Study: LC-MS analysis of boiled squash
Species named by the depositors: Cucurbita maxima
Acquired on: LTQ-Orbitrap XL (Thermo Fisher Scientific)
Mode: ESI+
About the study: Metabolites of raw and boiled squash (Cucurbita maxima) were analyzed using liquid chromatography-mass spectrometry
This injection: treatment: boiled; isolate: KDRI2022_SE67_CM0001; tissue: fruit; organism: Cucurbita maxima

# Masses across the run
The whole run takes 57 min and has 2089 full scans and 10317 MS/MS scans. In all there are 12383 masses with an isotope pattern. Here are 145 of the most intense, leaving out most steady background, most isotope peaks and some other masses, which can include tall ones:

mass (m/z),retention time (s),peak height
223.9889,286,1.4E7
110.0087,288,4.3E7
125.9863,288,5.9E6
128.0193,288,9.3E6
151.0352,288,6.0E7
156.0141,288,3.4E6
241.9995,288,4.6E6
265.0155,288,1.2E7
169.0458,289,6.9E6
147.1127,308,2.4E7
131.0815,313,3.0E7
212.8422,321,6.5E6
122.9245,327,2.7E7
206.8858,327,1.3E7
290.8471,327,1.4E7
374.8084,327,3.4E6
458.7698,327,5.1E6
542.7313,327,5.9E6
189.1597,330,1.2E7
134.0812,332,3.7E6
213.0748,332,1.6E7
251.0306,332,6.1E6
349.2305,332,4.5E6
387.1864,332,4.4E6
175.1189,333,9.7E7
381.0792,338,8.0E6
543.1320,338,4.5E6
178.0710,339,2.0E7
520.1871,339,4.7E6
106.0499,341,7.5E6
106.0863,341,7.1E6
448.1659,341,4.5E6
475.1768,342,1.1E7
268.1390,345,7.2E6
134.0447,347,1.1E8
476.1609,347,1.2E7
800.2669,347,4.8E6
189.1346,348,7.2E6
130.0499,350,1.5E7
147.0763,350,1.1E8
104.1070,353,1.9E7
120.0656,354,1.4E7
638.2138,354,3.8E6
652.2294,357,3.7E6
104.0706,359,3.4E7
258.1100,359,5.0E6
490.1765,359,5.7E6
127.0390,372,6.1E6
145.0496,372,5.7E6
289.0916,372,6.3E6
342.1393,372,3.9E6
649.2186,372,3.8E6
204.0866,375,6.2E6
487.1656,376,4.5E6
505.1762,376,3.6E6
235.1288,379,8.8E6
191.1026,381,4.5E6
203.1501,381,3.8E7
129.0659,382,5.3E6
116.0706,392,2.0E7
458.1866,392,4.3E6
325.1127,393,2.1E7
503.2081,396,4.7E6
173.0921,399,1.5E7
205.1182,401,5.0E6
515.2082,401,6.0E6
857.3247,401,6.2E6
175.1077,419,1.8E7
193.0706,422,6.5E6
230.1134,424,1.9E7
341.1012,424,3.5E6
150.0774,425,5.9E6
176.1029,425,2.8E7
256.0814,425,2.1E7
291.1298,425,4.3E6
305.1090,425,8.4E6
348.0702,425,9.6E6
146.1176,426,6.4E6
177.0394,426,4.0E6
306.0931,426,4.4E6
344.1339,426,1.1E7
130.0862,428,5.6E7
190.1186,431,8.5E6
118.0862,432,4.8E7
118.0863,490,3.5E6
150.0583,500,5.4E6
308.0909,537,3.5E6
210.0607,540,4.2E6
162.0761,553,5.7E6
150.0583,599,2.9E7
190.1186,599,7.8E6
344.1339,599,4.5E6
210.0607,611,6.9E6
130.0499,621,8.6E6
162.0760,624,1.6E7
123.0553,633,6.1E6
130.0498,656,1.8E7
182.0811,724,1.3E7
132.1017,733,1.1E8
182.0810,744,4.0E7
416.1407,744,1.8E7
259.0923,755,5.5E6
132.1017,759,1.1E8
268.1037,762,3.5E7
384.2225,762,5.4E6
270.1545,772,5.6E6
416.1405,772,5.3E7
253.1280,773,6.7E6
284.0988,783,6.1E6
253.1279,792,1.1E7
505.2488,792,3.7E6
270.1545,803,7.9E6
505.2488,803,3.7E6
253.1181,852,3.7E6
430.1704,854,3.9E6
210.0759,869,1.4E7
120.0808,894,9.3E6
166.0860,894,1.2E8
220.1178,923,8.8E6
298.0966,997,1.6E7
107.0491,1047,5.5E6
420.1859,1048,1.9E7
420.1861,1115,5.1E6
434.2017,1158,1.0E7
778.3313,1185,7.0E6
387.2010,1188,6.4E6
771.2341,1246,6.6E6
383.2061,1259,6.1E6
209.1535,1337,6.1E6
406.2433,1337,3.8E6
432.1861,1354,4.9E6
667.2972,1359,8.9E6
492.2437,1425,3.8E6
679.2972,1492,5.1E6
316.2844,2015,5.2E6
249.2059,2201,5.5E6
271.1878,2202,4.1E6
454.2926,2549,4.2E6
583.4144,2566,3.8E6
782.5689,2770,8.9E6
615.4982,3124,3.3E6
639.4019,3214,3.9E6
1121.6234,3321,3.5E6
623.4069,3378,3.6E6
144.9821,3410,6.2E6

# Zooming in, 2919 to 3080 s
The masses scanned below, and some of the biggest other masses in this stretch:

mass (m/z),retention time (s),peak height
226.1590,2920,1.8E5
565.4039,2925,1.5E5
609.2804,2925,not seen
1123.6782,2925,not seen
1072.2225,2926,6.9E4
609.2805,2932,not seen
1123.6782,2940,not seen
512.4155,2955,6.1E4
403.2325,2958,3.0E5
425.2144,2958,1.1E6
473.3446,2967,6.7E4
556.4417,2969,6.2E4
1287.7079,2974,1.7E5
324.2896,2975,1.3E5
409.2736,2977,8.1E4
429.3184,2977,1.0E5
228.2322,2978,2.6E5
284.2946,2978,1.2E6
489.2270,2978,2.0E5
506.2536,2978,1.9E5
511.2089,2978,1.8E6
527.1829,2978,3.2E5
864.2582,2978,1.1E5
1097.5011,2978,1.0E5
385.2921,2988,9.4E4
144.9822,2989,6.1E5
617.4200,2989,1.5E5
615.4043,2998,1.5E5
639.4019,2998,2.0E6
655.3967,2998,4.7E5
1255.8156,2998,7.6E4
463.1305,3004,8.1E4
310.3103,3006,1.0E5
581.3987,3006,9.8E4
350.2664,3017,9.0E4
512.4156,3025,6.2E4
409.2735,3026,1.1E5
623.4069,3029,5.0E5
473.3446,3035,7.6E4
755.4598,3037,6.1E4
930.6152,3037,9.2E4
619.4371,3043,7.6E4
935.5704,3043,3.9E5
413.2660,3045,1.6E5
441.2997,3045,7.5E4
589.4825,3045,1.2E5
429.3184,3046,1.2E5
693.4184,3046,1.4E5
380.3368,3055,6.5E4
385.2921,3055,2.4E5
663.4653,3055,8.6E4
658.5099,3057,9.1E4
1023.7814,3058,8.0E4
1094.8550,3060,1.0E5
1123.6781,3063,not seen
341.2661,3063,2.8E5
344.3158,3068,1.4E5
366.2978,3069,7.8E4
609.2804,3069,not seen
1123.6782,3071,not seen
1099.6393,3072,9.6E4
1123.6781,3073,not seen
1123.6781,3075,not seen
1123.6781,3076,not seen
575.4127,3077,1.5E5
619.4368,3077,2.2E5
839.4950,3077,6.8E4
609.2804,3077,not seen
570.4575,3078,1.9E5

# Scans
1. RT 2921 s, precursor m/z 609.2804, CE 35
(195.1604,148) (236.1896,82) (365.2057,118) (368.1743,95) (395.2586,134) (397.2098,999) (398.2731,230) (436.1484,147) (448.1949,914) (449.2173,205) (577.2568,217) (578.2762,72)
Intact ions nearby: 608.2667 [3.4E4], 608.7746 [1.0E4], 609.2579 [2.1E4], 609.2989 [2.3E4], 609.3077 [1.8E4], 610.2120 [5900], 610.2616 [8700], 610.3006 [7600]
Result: Tentatively Reserpine, COC(=O)C1C2CC3c4[nH]c5cc(OC)ccc5c4CCN3CC2CC(OC(=O)c2cc(OC)c(OC)c(OC)c2)C1OC (C33H40N2O9, [M+H]+).
Candidates for C33H40N2O9 [M+H]+, with the chance of each:
  Reserpine, COC(=O)C1C2CC3c4[nH]c5cc(OC)ccc5c4CCN3CC2CC(OC(=O)c2cc(OC)c(OC)c(OC)c2)C1OC (0.56)
  Methoserpidine, COC(=O)C1C2CC3c4[nH]c5ccc(OC)cc5c4CCN3CC2CC(OC(=O)c2cc(OC)c(OC)c(OC)c2)C1OC (0.14)
  not listed (0.30)
Fragment ions:
  m/z 365.2057 C19H29N2O5+
  m/z 395.2586 C26H35O3+
  m/z 449.2173 C24H33O8+
  m/z 577.2568 C32H37N2O8+ (loss of CH4O)

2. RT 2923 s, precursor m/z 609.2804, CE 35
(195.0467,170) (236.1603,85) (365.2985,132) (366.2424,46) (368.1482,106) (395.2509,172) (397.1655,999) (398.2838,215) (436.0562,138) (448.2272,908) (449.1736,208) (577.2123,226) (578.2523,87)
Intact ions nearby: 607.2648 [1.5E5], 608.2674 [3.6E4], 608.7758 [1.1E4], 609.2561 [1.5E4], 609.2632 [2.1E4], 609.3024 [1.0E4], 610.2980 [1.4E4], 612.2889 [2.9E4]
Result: Tentatively Reserpine, COC(=O)C1C2CC3c4[nH]c5cc(OC)ccc5c4CCN3CC2CC(OC(=O)c2cc(OC)c(OC)c(OC)c2)C1OC (C33H40N2O9, [M+H]+). A better scan would help confirm this.
Candidates for C33H40N2O9 [M+H]+, with the chance of each:
  Reserpine, COC(=O)C1C2CC3c4[nH]c5cc(OC)ccc5c4CCN3CC2CC(OC(=O)c2cc(OC)c(OC)c(OC)c2)C1OC (0.57)
  Methoserpidine, COC(=O)C1C2CC3c4[nH]c5ccc(OC)cc5c4CCN3CC2CC(OC(=O)c2cc(OC)c(OC)c(OC)c2)C1OC (0.17)
  not listed (0.26)
Fragment ions:
  m/z 365.2985 C25H37N2+
  m/z 366.2424 C24H32NO2+
  m/z 368.1482 C21H22NO5+
  m/z 397.1655 C23H25O6+
  m/z 398.2838 C29H36N+
  m/z 448.2272 C31H30NO2+

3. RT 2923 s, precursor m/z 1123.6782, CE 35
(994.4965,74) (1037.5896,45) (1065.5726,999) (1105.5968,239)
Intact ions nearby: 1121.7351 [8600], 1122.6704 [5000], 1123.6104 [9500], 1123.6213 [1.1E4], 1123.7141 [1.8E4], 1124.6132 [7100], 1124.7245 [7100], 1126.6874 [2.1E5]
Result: Tentative composition C60H92N8NaO11+. A better scan would help confirm this. Much of the strong signal is not assigned to this ion.

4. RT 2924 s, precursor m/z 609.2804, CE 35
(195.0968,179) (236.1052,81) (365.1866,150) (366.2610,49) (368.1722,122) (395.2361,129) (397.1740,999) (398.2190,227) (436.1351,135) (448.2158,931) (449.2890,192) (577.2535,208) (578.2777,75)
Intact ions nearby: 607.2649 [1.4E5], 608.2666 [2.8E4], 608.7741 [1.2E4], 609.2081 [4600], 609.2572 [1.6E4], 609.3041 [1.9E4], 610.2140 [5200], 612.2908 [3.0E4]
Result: Tentatively Reserpine, COC(=O)C1C2CC3c4[nH]c5cc(OC)ccc5c4CCN3CC2CC(OC(=O)c2cc(OC)c(OC)c(OC)c2)C1OC (C33H40N2O9, [M+H]+). A better scan would help confirm this.
Candidates for C33H40N2O9 [M+H]+, with the chance of each:
  Reserpine, COC(=O)C1C2CC3c4[nH]c5cc(OC)ccc5c4CCN3CC2CC(OC(=O)c2cc(OC)c(OC)c(OC)c2)C1OC (0.56)
  Methoserpidine, COC(=O)C1C2CC3c4[nH]c5ccc(OC)cc5c4CCN3CC2CC(OC(=O)c2cc(OC)c(OC)c(OC)c2)C1OC (0.09)
  not listed (0.35)
Fragment ions:
  m/z 195.0968 C6H15N2O5+
  m/z 236.1052 C16H14NO+
  m/z 368.1722 C18H26NO7+
  m/z 397.1740 C22H25N2O5+
  m/z 398.2190 C20H32NO7+
  m/z 436.1351 C24H22NO7+
  m/z 577.2535 C32H37N2O8+ (loss of CH4O)

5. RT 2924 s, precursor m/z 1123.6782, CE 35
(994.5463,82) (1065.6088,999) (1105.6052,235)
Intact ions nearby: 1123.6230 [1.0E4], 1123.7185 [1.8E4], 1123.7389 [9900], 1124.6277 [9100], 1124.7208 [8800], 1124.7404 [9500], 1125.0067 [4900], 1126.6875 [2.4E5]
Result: Ion C60H92N8NaO11+, likely [M+Na]+ of C60H92N8O11; structure open. A better scan would help confirm this.
Candidates for C60H92N8O11 [M+Na]+, with the chance of each:
  Aureobasidin A, CCC(C)C1NC(=O)C2CCCN2C(=O)C(Cc2ccccc2)N(C)C(=O)C(Cc2ccccc2)NC(=O)C(C(C)C)N(C)C(=O)C(C(C)CC)OC(=O)C(C(C)(C)O)N(C)C(=O)C(CC(C)C)NC(=O)C(C(C)C)N(C)C1=O (0.29)
  not listed (0.71)
Fragment ions:
  m/z 994.5463 C54H77N5NaO11+

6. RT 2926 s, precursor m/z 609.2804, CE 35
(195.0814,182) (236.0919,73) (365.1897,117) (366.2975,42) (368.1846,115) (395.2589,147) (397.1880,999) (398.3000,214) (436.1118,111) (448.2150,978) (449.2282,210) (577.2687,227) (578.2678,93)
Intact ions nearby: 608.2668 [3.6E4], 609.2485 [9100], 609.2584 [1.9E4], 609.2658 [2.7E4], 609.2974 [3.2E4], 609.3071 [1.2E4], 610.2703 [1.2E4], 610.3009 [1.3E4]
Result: Tentatively Reserpine, COC(=O)C1C2CC3c4[nH]c5cc(OC)ccc5c4CCN3CC2CC(OC(=O)c2cc(OC)c(OC)c(OC)c2)C1OC (C33H40N2O9, [M+H]+). A better scan would help confirm this.
Candidates for C33H40N2O9 [M+H]+, with the chance of each:
  Reserpine, COC(=O)C1C2CC3c4[nH]c5cc(OC)ccc5c4CCN3CC2CC(OC(=O)c2cc(OC)c(OC)c(OC)c2)C1OC (0.51)
  Methoserpidine, COC(=O)C1C2CC3c4[nH]c5ccc(OC)cc5c4CCN3CC2CC(OC(=O)c2cc(OC)c(OC)c(OC)c2)C1OC (0.22)
  not listed (0.27)
Fragment ions:
  m/z 195.0814 C14H11O+
  m/z 236.0919 C12H14NO4+
  m/z 368.1846 C22H26NO4+
  m/z 395.2589 C26H35O3+

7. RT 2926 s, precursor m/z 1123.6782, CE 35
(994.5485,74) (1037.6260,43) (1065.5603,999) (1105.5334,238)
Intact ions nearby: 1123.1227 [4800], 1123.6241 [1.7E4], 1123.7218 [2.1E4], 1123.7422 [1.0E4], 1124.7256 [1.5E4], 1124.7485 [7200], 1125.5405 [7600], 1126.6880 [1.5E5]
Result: Tentative composition C60H92N8NaO11+. A better scan would help confirm this. Much of the strong signal is not assigned to this ion.

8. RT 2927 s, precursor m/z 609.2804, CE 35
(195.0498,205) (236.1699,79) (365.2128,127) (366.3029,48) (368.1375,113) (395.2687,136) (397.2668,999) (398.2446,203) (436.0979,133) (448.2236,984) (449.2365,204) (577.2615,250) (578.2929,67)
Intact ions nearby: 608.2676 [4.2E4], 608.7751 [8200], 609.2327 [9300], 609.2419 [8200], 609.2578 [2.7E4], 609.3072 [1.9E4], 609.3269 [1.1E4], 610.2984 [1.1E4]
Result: Tentative composition C33H41N2O9+. A better scan would help confirm this.
Fragment ions:
  m/z 195.0498 C6H11O7+
  m/z 365.2128 C24H29O3+
  m/z 395.2687 C25H35N2O2+

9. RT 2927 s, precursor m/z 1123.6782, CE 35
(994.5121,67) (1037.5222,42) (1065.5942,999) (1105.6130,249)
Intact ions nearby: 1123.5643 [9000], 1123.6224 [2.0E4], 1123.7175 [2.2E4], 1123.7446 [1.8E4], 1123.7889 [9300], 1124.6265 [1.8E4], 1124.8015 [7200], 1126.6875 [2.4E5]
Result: Ion C60H92N8NaO11+, likely [M+Na]+ of C60H92N8O11; structure open. A better scan would help confirm this.
Candidates for C60H92N8O11 [M+Na]+, with the chance of each:
  Aureobasidin A, CCC(C)C1NC(=O)C2CCCN2C(=O)C(Cc2ccccc2)N(C)C(=O)C(Cc2ccccc2)NC(=O)C(C(C)C)N(C)C(=O)C(C(C)CC)OC(=O)C(C(C)(C)O)N(C)C(=O)C(CC(C)C)NC(=O)C(C(C)C)N(C)C1=O (0.29)
  not listed (0.71)
Fragment ions:
  m/z 1065.5942 C56H82N8NaO11+ (loss of C4H10)

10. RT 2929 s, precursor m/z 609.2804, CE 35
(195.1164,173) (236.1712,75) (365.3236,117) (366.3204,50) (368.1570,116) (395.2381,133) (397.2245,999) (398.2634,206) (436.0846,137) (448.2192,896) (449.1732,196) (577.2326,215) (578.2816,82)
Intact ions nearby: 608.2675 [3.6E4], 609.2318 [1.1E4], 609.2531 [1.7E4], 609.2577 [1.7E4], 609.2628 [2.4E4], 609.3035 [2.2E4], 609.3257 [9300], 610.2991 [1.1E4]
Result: Tentatively Reserpine, COC(=O)C1C2CC3c4[nH]c5cc(OC)ccc5c4CCN3CC2CC(OC(=O)c2cc(OC)c(OC)c(OC)c2)C1OC (C33H40N2O9, [M+H]+). A better scan would help confirm this.
Candidates for C33H40N2O9 [M+H]+, with the chance of each:
  Reserpine, COC(=O)C1C2CC3c4[nH]c5cc(OC)ccc5c4CCN3CC2CC(OC(=O)c2cc(OC)c(OC)c(OC)c2)C1OC (0.52)
  Methoserpidine, COC(=O)C1C2CC3c4[nH]c5ccc(OC)cc5c4CCN3CC2CC(OC(=O)c2cc(OC)c(OC)c(OC)c2)C1OC (0.19)
  not listed (0.29)
Fragment ions:
  m/z 195.1164 C15H15+

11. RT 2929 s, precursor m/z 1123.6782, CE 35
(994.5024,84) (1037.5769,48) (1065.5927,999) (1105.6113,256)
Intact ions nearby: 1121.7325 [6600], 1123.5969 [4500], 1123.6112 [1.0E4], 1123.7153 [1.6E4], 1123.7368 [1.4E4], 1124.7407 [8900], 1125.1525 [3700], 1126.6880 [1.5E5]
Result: Ion C60H92N8NaO11+, likely [M+Na]+ of C60H92N8O11; structure open. A better scan would help confirm this.
Candidates for C60H92N8O11 [M+Na]+, with the chance of each:
  Aureobasidin A, CCC(C)C1NC(=O)C2CCCN2C(=O)C(Cc2ccccc2)N(C)C(=O)C(Cc2ccccc2)NC(=O)C(C(C)C)N(C)C(=O)C(C(C)CC)OC(=O)C(C(C)(C)O)N(C)C(=O)C(CC(C)C)NC(=O)C(C(C)C)N(C)C1=O (0.29)
  not listed (0.71)
Fragment ions:
  m/z 1037.5769 C54H78N8NaO11+ (loss of C6H14)
  m/z 1065.5927 C56H82N8NaO11+ (loss of C4H10)

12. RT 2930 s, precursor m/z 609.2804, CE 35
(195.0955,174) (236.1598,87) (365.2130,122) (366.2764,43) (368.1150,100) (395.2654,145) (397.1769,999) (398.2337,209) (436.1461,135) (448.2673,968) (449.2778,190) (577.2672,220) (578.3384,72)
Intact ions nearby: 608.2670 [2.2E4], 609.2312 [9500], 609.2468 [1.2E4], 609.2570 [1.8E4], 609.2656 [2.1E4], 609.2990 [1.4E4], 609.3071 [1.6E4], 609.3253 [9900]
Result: Tentatively Reserpine, COC(=O)C1C2CC3c4[nH]c5cc(OC)ccc5c4CCN3CC2CC(OC(=O)c2cc(OC)c(OC)c(OC)c2)C1OC (C33H40N2O9, [M+H]+). A better scan would help confirm this.
Candidates for C33H40N2O9 [M+H]+, with the chance of each:
  Reserpine, COC(=O)C1C2CC3c4[nH]c5cc(OC)ccc5c4CCN3CC2CC(OC(=O)c2cc(OC)c(OC)c(OC)c2)C1OC (0.52)
  Methoserpidine, COC(=O)C1C2CC3c4[nH]c5ccc(OC)cc5c4CCN3CC2CC(OC(=O)c2cc(OC)c(OC)c(OC)c2)C1OC (0.14)
  not listed (0.34)
Fragment ions:
  m/z 365.2130 C24H29O3+
  m/z 368.1150 C20H18NO6+
  m/z 398.2337 C24H32NO4+
  m/z 449.2778 C28H37N2O3+

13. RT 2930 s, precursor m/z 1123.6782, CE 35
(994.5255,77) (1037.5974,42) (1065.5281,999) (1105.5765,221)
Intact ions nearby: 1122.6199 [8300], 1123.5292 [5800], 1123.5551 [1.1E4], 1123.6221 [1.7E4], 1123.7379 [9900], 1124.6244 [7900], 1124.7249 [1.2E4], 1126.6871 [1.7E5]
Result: Tentative composition C60H92N8NaO11+. A better scan would help confirm this. Much of the strong signal is not assigned to this ion.

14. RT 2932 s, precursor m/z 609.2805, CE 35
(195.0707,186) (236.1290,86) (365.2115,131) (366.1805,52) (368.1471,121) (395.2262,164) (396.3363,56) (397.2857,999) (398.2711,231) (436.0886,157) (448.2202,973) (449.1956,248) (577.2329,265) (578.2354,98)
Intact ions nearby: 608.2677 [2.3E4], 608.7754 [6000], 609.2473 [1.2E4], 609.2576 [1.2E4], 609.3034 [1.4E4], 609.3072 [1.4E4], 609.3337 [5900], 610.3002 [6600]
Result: Tentative composition C33H41N2O9+.
Candidates for C33H40N2O9 [M+H]+, with the chance of each:
  Methoserpidine, COC(=O)C1C2CC3c4[nH]c5ccc(OC)cc5c4CCN3CC2CC(OC(=O)c2cc(OC)c(OC)c(OC)c2)C1OC (0.23)
  Reserpine, COC(=O)C1C2CC3c4[nH]c5cc(OC)ccc5c4CCN3CC2CC(OC(=O)c2cc(OC)c(OC)c(OC)c2)C1OC (0.06)
  not listed (0.71)
Fragment ions:
  m/z 236.1290 C13H18NO3+
  m/z 365.2115 C24H29O3+
  m/z 368.1471 C21H22NO5+
  m/z 398.2711 C25H36NO3+

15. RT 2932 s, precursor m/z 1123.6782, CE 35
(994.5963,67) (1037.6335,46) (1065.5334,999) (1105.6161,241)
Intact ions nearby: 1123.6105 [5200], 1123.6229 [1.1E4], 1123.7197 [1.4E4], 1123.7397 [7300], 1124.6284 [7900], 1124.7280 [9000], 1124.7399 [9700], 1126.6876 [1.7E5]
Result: Tentative composition C60H92N8NaO11+. A better scan would help confirm this. Much of the strong signal is not assigned to this ion.

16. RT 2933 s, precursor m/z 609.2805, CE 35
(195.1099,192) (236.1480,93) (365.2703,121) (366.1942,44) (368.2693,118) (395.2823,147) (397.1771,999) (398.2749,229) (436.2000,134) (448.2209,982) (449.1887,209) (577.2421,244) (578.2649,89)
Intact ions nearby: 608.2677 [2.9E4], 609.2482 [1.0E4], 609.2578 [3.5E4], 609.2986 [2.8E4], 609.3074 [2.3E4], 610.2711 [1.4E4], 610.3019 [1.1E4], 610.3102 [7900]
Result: Tentatively Reserpine, COC(=O)C1C2CC3c4[nH]c5cc(OC)ccc5c4CCN3CC2CC(OC(=O)c2cc(OC)c(OC)c(OC)c2)C1OC (C33H40N2O9, [M+H]+). A better scan would help confirm this.
Candidates for C33H40N2O9 [M+H]+, with the chance of each:
  Reserpine, COC(=O)C1C2CC3c4[nH]c5cc(OC)ccc5c4CCN3CC2CC(OC(=O)c2cc(OC)c(OC)c(OC)c2)C1OC (0.52)
  Methoserpidine, COC(=O)C1C2CC3c4[nH]c5ccc(OC)cc5c4CCN3CC2CC(OC(=O)c2cc(OC)c(OC)c(OC)c2)C1OC (0.10)
  not listed (0.38)
Fragment ions:
  m/z 236.1480 C10H22NO5+
  m/z 449.1887 C22H29N2O8+

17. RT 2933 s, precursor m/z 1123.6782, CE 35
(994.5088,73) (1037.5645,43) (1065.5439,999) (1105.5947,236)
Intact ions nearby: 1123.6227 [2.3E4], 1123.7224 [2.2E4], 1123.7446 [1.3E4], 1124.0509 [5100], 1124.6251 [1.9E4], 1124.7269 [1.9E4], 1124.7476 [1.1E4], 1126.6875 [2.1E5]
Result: Tentative composition C60H92N8NaO11+. A better scan would help confirm this. Much of the strong signal is not assigned to this ion.

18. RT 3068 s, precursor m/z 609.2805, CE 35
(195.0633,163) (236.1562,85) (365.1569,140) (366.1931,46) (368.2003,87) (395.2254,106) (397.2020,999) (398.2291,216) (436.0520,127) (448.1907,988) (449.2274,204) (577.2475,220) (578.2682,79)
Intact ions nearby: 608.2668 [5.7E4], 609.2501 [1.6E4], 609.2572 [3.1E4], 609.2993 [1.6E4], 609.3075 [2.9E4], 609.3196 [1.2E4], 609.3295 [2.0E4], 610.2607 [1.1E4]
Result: Tentatively Reserpine, COC(=O)C1C2CC3c4[nH]c5cc(OC)ccc5c4CCN3CC2CC(OC(=O)c2cc(OC)c(OC)c(OC)c2)C1OC (C33H40N2O9, [M+H]+).
Candidates for C33H40N2O9 [M+H]+, with the chance of each:
  Reserpine, COC(=O)C1C2CC3c4[nH]c5cc(OC)ccc5c4CCN3CC2CC(OC(=O)c2cc(OC)c(OC)c(OC)c2)C1OC (0.62)
  Methoserpidine, COC(=O)C1C2CC3c4[nH]c5ccc(OC)cc5c4CCN3CC2CC(OC(=O)c2cc(OC)c(OC)c(OC)c2)C1OC (0.17)
  not listed (0.21)
Fragment ions:
  m/z 195.0633 C10H11O4+
  m/z 366.1931 C19H28NO6+
  m/z 368.2003 C26H26NO+
  m/z 397.2020 C24H29O5+
  m/z 448.1907 C30H26NO3+
  m/z 449.2274 C23H33N2O7+

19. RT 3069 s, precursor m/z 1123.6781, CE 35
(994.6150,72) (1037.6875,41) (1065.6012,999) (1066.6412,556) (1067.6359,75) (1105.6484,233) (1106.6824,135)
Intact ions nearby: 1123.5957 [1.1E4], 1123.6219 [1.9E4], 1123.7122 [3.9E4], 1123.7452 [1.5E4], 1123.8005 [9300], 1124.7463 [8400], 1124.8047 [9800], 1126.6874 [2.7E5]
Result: [M+Na]+ of C60H92N8O11; a weak lead is Aureobasidin A, CCC(C)C1NC(=O)C2CCCN2C(=O)C(Cc2ccccc2)N(C)C(=O)C(Cc2ccccc2)NC(=O)C(C(C)C)N(C)C(=O)C(C(C)CC)OC(=O)C(C(C)(C)O)N(C)C(=O)C(CC(C)C)NC(=O)C(C(C)C)N(C)C1=O or something close to it.
Candidates for C60H92N8O11 [M+Na]+, with the chance of each:
  Aureobasidin A, CCC(C)C1NC(=O)C2CCCN2C(=O)C(Cc2ccccc2)N(C)C(=O)C(Cc2ccccc2)NC(=O)C(C(C)C)N(C)C(=O)C(C(C)CC)OC(=O)C(C(C)(C)O)N(C)C(=O)C(CC(C)C)NC(=O)C(C(C)C)N(C)C1=O (0.32)
  not listed (0.68)
Fragment ions:
  m/z 1065.6012 C56H82N8NaO11+ (loss of C4H10)
  m/z 1066.6412 C59H89N5NaO11+ (loss of CH3N3)

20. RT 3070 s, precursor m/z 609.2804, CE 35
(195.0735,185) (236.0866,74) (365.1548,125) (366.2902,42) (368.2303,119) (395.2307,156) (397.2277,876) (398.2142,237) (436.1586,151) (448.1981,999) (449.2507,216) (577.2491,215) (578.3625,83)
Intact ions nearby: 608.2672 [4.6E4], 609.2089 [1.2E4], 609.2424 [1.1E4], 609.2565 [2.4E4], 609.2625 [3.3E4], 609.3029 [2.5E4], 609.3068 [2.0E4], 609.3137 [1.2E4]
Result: [M+H]+ of C33H40N2O9; a weak lead is Methoserpidine, COC(=O)C1C2CC3c4[nH]c5ccc(OC)cc5c4CCN3CC2CC(OC(=O)c2cc(OC)c(OC)c(OC)c2)C1OC or something close to it. A better scan would help confirm this.
Fragment ions:
  m/z 365.1548 C14H25N2O9+
  m/z 397.2277 C27H29N2O+
  m/z 436.1586 C21H26NO9+
  m/z 448.1981 C23H30NO8+
  m/z 577.2491 C32H37N2O8+ (loss of CH4O)

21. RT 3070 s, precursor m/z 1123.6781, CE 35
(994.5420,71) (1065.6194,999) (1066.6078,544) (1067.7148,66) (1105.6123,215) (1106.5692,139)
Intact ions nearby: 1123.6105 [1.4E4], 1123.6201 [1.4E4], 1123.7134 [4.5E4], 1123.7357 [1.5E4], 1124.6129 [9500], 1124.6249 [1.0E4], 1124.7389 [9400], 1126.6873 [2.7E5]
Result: Ion C60H92N8NaO11+, likely [M+Na]+ of C60H92N8O11; structure open. A better scan would help confirm this.
Candidates for C60H92N8O11 [M+Na]+, with the chance of each:
  Aureobasidin A, CCC(C)C1NC(=O)C2CCCN2C(=O)C(Cc2ccccc2)N(C)C(=O)C(Cc2ccccc2)NC(=O)C(C(C)C)N(C)C(=O)C(C(C)CC)OC(=O)C(C(C)(C)O)N(C)C(=O)C(CC(C)C)NC(=O)C(C(C)C)N(C)C1=O (0.29)
  not listed (0.71)
Fragment ions:
  m/z 1065.6194 C58H86N6NaO11+ (loss of C2H6N2)

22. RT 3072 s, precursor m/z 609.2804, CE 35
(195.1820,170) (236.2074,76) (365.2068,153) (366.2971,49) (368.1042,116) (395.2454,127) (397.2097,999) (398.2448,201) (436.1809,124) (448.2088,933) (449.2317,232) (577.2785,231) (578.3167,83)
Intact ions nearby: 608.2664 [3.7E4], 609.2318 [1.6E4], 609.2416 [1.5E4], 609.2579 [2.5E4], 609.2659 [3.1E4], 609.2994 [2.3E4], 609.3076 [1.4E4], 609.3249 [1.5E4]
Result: Tentatively Reserpine, COC(=O)C1C2CC3c4[nH]c5cc(OC)ccc5c4CCN3CC2CC(OC(=O)c2cc(OC)c(OC)c(OC)c2)C1OC (C33H40N2O9, [M+H]+).
Candidates for C33H40N2O9 [M+H]+, with the chance of each:
  Reserpine, COC(=O)C1C2CC3c4[nH]c5cc(OC)ccc5c4CCN3CC2CC(OC(=O)c2cc(OC)c(OC)c(OC)c2)C1OC (0.56)
  Methoserpidine, COC(=O)C1C2CC3c4[nH]c5ccc(OC)cc5c4CCN3CC2CC(OC(=O)c2cc(OC)c(OC)c(OC)c2)C1OC (0.07)
  not listed (0.37)
Fragment ions:
  m/z 365.2068 C19H29N2O5+

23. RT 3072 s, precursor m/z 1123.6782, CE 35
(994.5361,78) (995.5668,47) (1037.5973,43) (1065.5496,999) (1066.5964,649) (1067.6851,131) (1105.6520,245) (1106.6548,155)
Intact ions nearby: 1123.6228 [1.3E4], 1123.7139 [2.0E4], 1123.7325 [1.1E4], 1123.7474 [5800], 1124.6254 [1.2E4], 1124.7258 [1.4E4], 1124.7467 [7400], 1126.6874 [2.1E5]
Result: Tentative composition C60H92N8NaO11+. A better scan would help confirm this. Much of the strong signal is not assigned to this ion.

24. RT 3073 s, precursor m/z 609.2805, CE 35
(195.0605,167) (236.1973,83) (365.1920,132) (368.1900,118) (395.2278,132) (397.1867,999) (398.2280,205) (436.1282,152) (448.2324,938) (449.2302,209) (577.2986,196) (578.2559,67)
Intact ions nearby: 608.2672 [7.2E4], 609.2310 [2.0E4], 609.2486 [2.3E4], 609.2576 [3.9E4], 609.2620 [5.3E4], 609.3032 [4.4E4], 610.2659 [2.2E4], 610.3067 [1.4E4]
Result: Tentative composition C33H41N2O9+.
Fragment ions:
  m/z 195.0605 C5H11N2O6+
  m/z 368.1900 C15H30NO9+
  m/z 397.1867 C20H29O8+
  m/z 448.2324 C24H34NO7+

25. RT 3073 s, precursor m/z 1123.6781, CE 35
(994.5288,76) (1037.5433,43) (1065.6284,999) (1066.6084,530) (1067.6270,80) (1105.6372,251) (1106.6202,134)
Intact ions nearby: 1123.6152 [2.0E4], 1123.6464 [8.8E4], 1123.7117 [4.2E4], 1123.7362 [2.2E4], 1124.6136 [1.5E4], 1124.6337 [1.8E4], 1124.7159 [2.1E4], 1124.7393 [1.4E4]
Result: [M+Na]+ of C60H92N8O11; a weak lead is Aureobasidin A, CCC(C)C1NC(=O)C2CCCN2C(=O)C(Cc2ccccc2)N(C)C(=O)C(Cc2ccccc2)NC(=O)C(C(C)C)N(C)C(=O)C(C(C)CC)OC(=O)C(C(C)(C)O)N(C)C(=O)C(CC(C)C)NC(=O)C(C(C)C)N(C)C1=O or something close to it.
Fragment ions:
  m/z 994.5288 C52H73N7NaO11+

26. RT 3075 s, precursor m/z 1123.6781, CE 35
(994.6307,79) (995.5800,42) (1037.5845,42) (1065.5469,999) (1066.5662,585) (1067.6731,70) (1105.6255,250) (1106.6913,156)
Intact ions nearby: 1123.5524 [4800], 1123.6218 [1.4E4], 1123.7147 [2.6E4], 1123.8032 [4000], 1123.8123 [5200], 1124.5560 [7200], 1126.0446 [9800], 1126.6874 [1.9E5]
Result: Tentative composition C60H92N8NaO11+. A better scan would help confirm this. Much of the strong signal is not assigned to this ion.

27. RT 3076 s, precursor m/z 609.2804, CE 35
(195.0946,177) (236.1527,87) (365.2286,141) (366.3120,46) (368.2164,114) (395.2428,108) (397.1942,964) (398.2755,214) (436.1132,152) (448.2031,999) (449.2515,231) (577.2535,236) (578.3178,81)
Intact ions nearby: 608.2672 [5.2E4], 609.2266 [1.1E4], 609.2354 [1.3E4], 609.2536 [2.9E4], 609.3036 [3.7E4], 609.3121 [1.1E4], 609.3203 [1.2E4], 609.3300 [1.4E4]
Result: Tentatively Reserpine, COC(=O)C1C2CC3c4[nH]c5cc(OC)ccc5c4CCN3CC2CC(OC(=O)c2cc(OC)c(OC)c(OC)c2)C1OC (C33H40N2O9, [M+H]+).
Candidates for C33H40N2O9 [M+H]+, with the chance of each:
  Reserpine, COC(=O)C1C2CC3c4[nH]c5cc(OC)ccc5c4CCN3CC2CC(OC(=O)c2cc(OC)c(OC)c(OC)c2)C1OC (0.56)
  not listed (0.44)
Fragment ions:
  m/z 395.2428 C22H35O6+
  m/z 577.2535 C32H37N2O8+ (loss of CH4O)

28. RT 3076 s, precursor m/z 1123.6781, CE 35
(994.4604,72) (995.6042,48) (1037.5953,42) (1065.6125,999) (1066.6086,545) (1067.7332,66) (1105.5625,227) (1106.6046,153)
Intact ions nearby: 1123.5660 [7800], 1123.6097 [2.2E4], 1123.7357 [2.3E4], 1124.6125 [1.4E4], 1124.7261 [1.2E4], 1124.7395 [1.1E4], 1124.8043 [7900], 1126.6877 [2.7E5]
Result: [M+Na]+ of C60H92N8O11; a weak lead is Aureobasidin A, CCC(C)C1NC(=O)C2CCCN2C(=O)C(Cc2ccccc2)N(C)C(=O)C(Cc2ccccc2)NC(=O)C(C(C)C)N(C)C(=O)C(C(C)CC)OC(=O)C(C(C)(C)O)N(C)C(=O)C(CC(C)C)NC(=O)C(C(C)C)N(C)C1=O or something close to it. A better scan would help confirm this.
Candidates for C60H92N8O11 [M+Na]+, with the chance of each:
  Aureobasidin A, CCC(C)C1NC(=O)C2CCCN2C(=O)C(Cc2ccccc2)N(C)C(=O)C(Cc2ccccc2)NC(=O)C(C(C)C)N(C)C(=O)C(C(C)CC)OC(=O)C(C(C)(C)O)N(C)C(=O)C(CC(C)C)NC(=O)C(C(C)C)N(C)C1=O (0.14)
  not listed (0.86)

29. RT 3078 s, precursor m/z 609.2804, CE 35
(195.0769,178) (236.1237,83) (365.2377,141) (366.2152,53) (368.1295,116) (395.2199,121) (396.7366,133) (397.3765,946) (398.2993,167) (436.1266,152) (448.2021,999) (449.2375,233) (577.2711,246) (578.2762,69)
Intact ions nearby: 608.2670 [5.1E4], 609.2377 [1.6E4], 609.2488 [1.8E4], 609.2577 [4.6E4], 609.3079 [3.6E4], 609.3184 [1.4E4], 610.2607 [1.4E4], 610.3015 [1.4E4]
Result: Tentative composition C33H41N2O9+. A better scan would help confirm this.
Candidates for C33H40N2O9 [M+H]+, with the chance of each:
  Reserpine, COC(=O)C1C2CC3c4[nH]c5cc(OC)ccc5c4CCN3CC2CC(OC(=O)c2cc(OC)c(OC)c(OC)c2)C1OC (0.26)
  Methoserpidine, COC(=O)C1C2CC3c4[nH]c5ccc(OC)cc5c4CCN3CC2CC(OC(=O)c2cc(OC)c(OC)c(OC)c2)C1OC (0.15)
  COC(=O)C1C2CC3c4[nH]c5cc(CO)ccc5c4CCN3CC2CC(OC(=O)c2cc(OC)c(OC)c(OC)c2)C1OC (0.03)
  not listed (0.56)
Fragment ions:
  m/z 195.0769 C9H11N2O3+

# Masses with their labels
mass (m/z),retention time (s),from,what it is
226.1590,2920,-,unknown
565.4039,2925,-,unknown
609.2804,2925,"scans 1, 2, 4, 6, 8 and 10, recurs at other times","tentatively Reserpine, C33H40N2O9 [M+H]+, often an added standard (not in the survey scan, so doubtful) (perhaps background, or a peak's tail)"
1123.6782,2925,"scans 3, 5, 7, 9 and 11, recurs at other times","probably C60H92N8O11 [M+Na]+ (not in the survey scan, so doubtful) (perhaps background, or a peak's tail)"
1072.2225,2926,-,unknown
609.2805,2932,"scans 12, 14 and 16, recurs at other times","tentatively Reserpine, C33H40N2O9 [M+H]+, often an added standard (not in the survey scan, so doubtful) (perhaps background, or a peak's tail)"
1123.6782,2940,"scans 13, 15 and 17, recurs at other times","tentatively C60H92N8NaO11+ (the spectrum may be mixed) (not in the survey scan, so doubtful) (perhaps background, or a peak's tail)"
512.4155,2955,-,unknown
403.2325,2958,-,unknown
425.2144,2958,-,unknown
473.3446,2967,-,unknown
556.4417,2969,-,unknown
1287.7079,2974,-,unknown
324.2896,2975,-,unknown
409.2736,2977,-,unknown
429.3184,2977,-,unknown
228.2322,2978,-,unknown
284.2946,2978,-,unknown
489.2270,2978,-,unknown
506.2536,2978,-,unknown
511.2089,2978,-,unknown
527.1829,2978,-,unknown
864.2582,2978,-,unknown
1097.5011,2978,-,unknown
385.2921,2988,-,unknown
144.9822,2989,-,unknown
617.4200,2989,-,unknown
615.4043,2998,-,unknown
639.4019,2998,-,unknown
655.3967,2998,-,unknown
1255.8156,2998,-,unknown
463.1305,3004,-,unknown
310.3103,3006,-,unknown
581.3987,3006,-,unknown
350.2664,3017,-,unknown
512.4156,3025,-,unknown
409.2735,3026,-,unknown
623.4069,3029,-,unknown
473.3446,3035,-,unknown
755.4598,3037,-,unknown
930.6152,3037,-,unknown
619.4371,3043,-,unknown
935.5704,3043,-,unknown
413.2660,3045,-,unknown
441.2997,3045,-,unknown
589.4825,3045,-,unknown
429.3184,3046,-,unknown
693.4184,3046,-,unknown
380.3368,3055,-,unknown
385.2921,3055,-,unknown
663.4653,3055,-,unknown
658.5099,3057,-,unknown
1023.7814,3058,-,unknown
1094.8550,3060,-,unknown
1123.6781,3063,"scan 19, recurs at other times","tentatively Aureobasidin A or an isomer, C60H92N8O11 [M+Na]+ (not in the survey scan, so doubtful) (perhaps background, or a peak's tail)"
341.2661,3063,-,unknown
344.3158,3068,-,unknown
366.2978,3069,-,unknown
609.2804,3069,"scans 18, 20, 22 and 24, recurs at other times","tentatively Reserpine, C33H40N2O9 [M+H]+, often an added standard (not in the survey scan, so doubtful) (perhaps background, or a peak's tail)"
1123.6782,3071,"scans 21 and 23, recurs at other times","probably C60H92N8O11 [M+Na]+ (not in the survey scan, so doubtful) (perhaps background, or a peak's tail)"
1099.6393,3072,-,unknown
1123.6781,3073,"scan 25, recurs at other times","tentatively Aureobasidin A or an isomer, C60H92N8O11 [M+Na]+ (not in the survey scan, so doubtful) (perhaps background, or a peak's tail)"
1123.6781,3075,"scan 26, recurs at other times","tentatively C60H92N8NaO11+ (the spectrum may be mixed) (not in the survey scan, so doubtful) (perhaps background, or a peak's tail)"
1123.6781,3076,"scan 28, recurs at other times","tentatively Aureobasidin A or an isomer, C60H92N8O11 [M+Na]+ (not in the survey scan, so doubtful) (perhaps background, or a peak's tail)"
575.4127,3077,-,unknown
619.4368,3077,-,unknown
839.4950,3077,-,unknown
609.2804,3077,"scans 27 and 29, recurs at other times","tentatively Reserpine, C33H40N2O9 [M+H]+, often an added standard (not in the survey scan, so doubtful) (perhaps background, or a peak's tail)"
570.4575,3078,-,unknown